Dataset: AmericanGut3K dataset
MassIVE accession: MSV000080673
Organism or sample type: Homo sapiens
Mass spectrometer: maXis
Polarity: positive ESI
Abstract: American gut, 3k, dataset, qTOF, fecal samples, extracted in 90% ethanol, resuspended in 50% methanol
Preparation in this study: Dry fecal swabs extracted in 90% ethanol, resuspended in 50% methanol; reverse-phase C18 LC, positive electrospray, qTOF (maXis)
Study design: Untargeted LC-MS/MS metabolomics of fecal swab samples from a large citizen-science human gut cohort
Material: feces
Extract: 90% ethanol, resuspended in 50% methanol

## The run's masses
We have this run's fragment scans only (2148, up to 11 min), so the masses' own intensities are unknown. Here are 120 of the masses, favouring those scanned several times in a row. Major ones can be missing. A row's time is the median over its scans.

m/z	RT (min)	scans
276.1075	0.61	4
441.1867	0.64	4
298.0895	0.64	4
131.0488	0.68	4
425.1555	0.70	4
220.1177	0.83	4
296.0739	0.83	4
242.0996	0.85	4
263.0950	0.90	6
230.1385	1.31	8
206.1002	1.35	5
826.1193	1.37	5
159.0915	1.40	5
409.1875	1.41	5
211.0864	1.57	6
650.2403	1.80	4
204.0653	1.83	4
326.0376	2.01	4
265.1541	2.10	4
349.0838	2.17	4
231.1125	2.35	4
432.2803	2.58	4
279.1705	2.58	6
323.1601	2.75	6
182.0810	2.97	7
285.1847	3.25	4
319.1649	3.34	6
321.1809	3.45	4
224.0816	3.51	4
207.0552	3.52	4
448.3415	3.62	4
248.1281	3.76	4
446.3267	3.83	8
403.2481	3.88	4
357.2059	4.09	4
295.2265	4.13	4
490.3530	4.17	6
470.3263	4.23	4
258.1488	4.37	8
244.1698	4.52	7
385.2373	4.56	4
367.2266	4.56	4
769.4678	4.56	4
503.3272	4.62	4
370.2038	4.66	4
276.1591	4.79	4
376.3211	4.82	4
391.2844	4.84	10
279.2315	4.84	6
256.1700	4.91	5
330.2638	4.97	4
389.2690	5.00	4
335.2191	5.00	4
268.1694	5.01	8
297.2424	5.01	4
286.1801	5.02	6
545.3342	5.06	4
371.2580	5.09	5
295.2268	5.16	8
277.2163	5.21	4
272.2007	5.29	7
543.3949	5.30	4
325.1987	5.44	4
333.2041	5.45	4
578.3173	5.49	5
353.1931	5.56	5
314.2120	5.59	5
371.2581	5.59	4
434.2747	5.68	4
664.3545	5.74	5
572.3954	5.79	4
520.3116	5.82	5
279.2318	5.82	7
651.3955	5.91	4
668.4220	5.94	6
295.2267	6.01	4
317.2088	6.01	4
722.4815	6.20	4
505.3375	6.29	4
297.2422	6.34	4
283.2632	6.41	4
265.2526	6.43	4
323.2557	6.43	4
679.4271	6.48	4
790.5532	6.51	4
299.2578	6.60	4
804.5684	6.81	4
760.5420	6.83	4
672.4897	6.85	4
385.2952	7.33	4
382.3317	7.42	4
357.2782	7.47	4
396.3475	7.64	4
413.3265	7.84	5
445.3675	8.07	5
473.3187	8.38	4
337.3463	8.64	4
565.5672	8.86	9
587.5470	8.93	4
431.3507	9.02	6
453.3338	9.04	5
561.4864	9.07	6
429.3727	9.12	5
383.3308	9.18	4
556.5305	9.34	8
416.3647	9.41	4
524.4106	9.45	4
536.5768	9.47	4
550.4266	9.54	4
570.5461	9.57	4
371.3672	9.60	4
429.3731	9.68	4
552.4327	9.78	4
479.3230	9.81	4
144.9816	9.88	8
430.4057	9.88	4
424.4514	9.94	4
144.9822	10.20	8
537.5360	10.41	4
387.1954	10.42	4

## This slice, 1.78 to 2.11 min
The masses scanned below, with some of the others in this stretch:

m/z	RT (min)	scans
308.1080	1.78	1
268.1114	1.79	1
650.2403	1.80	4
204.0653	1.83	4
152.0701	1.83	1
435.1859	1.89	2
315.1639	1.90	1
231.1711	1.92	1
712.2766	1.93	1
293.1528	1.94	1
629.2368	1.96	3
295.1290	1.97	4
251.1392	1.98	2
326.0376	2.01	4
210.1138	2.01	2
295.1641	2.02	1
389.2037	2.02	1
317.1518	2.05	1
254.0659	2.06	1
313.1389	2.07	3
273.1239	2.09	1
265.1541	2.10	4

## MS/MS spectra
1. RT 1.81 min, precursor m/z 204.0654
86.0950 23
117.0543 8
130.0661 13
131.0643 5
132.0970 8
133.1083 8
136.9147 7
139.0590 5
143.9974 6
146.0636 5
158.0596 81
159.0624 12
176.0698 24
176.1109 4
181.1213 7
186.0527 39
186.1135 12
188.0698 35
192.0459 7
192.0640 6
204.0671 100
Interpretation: Losses from the precursor: CO to 176.0698, CH2O2 to 158.0596, C2H2O3 to 130.0661. No confident formula. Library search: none.

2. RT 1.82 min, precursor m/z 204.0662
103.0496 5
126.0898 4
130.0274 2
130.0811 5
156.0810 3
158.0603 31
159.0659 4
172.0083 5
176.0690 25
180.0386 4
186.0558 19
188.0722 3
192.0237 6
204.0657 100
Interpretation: The ion is C11H10NO3+. A better scan would help confirm this.

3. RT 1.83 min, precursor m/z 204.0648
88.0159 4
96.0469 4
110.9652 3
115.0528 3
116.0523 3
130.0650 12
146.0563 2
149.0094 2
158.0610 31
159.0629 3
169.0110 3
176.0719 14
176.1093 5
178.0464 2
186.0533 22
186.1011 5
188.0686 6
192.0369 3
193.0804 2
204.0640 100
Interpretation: The ion is C11H10NO3+. A better scan would help confirm this.

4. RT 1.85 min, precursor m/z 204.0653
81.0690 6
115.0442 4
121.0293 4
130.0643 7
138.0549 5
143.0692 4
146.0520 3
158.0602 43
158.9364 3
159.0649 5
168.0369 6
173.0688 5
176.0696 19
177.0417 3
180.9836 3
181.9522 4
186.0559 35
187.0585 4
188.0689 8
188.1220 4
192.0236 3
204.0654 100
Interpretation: Likely formula C11H9NO3 ([M+H]+, ion C11H10NO3+).
Peak assignments:
- 130.0643: C9H8N+ loss of C2H2O3
- 138.0549: C7H8NO2+ loss of C4H2O
- 158.0602: C10H8NO+ loss of CH2O2
- 176.0696: C10H10NO2+ loss of CO
- 204.0654: C11H10NO3+ precursor
Ranked candidates for C11H9NO3 [M+H]+:
- 13% Indole-3-pyrubate, O=C(O)C(=O)Cc1c[nH]c2ccccc12
- 3% 5-hydroxy-2-(methylamino)naphthalene-1,4-dione, CNC1=CC(=O)c2c(O)cccc2C1=O
- 84% something else

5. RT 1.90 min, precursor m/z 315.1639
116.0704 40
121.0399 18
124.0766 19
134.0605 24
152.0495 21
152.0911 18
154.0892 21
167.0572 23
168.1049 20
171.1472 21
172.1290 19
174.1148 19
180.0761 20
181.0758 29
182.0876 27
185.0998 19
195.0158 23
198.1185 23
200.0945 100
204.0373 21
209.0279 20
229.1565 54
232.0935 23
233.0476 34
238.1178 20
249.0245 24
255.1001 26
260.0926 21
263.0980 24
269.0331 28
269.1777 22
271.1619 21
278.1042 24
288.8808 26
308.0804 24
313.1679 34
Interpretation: Low-mass fragments fit 152.0495 C11H6N+, 116.0704 C5H10NO2+. No confident formula. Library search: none.

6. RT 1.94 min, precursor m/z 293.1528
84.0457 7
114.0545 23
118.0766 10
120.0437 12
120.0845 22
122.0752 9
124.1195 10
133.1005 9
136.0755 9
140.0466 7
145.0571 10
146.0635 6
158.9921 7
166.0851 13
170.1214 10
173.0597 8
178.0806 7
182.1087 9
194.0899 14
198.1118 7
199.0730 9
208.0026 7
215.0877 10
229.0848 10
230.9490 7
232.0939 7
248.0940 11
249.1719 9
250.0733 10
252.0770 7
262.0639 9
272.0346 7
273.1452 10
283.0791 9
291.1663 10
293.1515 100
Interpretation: Losses from the precursor: HF to 273.1452, C2H7N to 248.0940. Low-mass fragments fit 133.1005 C10H13+, 114.0545 C5H8NO2+. No confident formula. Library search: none.

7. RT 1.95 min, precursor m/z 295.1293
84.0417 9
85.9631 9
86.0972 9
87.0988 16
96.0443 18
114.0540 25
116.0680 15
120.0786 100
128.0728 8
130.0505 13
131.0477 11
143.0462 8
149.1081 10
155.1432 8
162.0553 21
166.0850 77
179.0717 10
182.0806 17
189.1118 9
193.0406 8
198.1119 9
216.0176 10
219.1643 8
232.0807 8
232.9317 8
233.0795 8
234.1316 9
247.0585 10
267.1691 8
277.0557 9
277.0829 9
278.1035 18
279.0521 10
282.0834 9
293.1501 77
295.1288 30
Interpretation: [M+H]+ of C14H18N2O5; best candidate, uncertain: Glutamylphenylalanine, NC(CCC(=O)NC(Cc1ccccc1)C(=O)O)C(=O)O.
Peak assignments:
- 86.0972: C5H12N+
- 96.0443: C5H6NO+
- 114.0540: C5H8NO2+
- 130.0505: C5H8NO3+
- 162.0553: C9H8NO2+
- 166.0850: C9H12NO2+
- 182.0806: C9H12NO3+
- 198.1119: C10H16NO3+ loss of C4H3NO2
- 233.0795: C13H13O4+ loss of CH6N2O
- 295.1288: C14H19N2O5+ precursor
Ranked candidates for C14H18N2O5 [M+H]+:
- 56% Glutamylphenylalanine, NC(CCC(=O)NC(Cc1ccccc1)C(=O)O)C(=O)O
- 44% something else

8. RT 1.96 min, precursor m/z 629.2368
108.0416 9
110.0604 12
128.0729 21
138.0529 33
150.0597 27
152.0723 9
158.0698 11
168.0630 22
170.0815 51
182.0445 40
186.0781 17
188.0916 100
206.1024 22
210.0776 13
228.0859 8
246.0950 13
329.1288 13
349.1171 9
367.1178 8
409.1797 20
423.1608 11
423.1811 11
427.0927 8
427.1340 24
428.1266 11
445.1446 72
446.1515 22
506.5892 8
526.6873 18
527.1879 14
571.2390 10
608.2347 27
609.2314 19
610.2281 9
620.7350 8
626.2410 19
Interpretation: Losses from the precursor: HF to 609.2314. Low-mass fragments fit 170.0815 C8H12NO3+, 110.0604 C6H8NO+. No confident formula. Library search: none.

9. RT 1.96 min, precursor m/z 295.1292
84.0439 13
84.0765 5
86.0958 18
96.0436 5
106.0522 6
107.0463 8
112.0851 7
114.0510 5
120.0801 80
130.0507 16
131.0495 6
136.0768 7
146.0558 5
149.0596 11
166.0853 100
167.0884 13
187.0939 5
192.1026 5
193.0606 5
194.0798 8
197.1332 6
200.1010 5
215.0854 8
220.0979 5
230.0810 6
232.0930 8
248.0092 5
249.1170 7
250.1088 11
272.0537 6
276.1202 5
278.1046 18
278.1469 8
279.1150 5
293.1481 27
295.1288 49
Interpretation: [M+H]+ of C14H18N2O5; best candidate, uncertain: Glutamylphenylalanine, NC(CCC(=O)NC(Cc1ccccc1)C(=O)O)C(=O)O. Class: Carboxylic acids and derivatives.
Peak assignments:
- 84.0439: C4H6NO+
- 86.0958: C5H12N+
- 96.0436: C5H6NO+
- 120.0801: C8H10N+
- 131.0495: C9H7O+
- 149.0596: C9H9O2+
- 166.0853: C9H12NO2+
- 193.0606: C9H9N2O3+
- 194.0798: C10H12NO3+
- 230.0810: C13H12NO3+
- 295.1288: C14H19N2O5+ precursor
Ranked candidates for C14H18N2O5 [M+H]+:
- 56% Glutamylphenylalanine, NC(CCC(=O)NC(Cc1ccccc1)C(=O)O)C(=O)O
- 44% something else

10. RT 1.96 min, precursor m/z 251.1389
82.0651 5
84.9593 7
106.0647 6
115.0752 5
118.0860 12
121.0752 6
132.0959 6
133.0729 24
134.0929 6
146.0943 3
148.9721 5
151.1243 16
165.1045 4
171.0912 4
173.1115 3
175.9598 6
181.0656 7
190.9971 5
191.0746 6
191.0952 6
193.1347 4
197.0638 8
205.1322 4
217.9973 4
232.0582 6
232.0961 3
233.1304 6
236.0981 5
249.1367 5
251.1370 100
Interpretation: Best ion formula, uncertain: C13H19N2O3+.

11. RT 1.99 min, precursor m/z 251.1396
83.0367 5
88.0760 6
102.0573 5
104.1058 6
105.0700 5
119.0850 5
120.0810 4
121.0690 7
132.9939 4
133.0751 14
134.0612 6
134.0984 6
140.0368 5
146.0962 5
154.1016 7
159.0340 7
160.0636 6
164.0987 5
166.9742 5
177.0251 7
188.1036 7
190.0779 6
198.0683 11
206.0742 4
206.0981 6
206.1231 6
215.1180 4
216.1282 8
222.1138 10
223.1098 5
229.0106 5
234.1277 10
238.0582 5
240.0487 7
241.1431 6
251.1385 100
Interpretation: Best ion formula, uncertain: C13H19N2O3+. A better scan would help confirm this.

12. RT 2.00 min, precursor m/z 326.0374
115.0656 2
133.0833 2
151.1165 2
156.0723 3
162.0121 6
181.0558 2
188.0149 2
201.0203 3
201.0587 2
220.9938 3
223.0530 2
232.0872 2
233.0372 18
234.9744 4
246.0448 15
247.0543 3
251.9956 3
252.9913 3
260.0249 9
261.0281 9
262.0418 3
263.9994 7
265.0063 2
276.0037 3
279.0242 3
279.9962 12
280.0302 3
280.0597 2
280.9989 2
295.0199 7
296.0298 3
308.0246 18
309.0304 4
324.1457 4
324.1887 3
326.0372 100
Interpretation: The ion is C11H12N5O3S2+.

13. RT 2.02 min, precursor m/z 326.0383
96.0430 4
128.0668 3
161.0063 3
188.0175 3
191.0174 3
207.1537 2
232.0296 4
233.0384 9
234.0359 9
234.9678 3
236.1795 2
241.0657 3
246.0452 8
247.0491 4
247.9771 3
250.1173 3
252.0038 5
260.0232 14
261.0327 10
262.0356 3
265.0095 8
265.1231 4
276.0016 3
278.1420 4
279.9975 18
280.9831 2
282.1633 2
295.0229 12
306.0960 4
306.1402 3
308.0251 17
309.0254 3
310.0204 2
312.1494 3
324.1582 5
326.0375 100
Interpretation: Best ion formula, uncertain: C11H12N5O3S2+.

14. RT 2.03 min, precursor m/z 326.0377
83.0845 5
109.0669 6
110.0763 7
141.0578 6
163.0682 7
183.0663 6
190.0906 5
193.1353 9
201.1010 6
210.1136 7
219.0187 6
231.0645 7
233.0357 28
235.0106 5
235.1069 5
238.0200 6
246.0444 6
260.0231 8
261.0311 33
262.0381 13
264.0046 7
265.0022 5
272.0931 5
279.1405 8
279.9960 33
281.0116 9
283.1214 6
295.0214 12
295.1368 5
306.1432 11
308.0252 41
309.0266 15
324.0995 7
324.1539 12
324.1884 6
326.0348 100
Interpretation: Losses from the precursor: C2H6O to 279.9960. No confident formula. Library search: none.

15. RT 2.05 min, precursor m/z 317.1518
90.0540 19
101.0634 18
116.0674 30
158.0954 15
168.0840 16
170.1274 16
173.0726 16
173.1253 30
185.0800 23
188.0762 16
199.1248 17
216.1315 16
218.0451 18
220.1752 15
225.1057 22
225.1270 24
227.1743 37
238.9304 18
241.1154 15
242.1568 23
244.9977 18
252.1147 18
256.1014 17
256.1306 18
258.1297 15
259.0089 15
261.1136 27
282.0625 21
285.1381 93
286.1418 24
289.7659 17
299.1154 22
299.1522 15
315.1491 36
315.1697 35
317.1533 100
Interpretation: Low-mass fragments fit 158.0954 C11H12N+. No confident formula. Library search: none.

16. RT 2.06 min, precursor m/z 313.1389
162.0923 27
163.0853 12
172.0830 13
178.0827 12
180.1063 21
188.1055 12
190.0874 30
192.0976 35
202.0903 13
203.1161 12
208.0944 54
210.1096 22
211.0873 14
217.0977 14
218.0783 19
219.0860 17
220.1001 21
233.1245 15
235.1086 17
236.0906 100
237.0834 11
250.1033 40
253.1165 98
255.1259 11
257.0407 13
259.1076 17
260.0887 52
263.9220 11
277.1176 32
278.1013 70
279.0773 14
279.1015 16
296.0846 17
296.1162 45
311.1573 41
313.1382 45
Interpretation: Best ion formula, uncertain: C14H21N2O6+.

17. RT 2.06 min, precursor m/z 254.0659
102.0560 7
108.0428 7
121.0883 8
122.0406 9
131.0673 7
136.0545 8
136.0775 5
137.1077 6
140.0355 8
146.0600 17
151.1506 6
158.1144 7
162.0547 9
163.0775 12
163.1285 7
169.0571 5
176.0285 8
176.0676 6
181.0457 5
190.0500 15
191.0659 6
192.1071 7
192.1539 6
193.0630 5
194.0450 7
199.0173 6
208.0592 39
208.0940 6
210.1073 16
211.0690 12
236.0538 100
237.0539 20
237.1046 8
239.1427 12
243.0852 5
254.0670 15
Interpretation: The ion is C11H12NO6+.
Peak assignments:
- 146.0600: C9H8NO+
- 162.0547: C9H8NO2+ loss of C2H4O4
- 190.0500: C10H8NO3+ loss of CH2O2 + H2O
- 194.0450: C9H8NO4+ loss of C2H4O2
- 208.0592: C10H10NO4+ loss of CH2O2
- 236.0538: C11H10NO5+ loss of H2O
- 254.0670: C11H12NO6+ precursor
Ranked candidates for C11H11NO6 [M+H]+:
- 7% 2-amino-3,4-bis(carboxymethyl)benzoic acid, Nc1c(C(=O)O)ccc(CC(=O)O)c1CC(=O)O
- 3% N-Pyruvoyl-5-methoxy-3-hydroxyanthranilate, COc1cc(O)c(NC(=O)C(C)=O)c(C(=O)O)c1
- 90% something else

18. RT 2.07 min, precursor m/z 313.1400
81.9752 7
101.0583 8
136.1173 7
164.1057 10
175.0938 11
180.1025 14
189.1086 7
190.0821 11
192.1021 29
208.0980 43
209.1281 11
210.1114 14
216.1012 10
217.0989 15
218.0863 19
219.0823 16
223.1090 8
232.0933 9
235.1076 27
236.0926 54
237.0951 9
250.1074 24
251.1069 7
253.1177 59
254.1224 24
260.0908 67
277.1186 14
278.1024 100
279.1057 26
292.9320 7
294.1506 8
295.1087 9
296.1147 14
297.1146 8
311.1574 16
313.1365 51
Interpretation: Losses from the precursor: H2O + NH3 to 278.1024, 2 H2O to 277.1186, C2H4O2 to 253.1177. Ranked ion formulas (unconfirmed): C14H21N2O6+, score 0.38. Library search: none.

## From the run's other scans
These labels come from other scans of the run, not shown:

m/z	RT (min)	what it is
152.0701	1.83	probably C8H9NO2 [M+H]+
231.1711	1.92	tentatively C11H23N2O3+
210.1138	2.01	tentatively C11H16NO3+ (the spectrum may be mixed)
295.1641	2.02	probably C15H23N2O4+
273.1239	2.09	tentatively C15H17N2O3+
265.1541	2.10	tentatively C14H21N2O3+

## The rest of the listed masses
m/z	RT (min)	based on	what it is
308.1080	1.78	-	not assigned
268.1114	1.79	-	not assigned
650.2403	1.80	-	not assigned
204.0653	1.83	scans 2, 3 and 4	probably C11H9NO3 [M+H]+
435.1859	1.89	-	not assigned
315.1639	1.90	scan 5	not assigned
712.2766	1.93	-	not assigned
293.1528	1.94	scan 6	not assigned
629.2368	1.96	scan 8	not assigned
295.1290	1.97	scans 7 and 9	tentatively Glutamylphenylalanine, C14H18N2O5 [M+H]+
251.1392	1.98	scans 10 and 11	tentatively C13H19N2O3+
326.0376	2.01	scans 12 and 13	probably C11H12N5O3S2+
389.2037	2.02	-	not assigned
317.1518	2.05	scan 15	not assigned
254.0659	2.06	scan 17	C11H12NO6+
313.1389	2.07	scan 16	tentatively C14H21N2O6+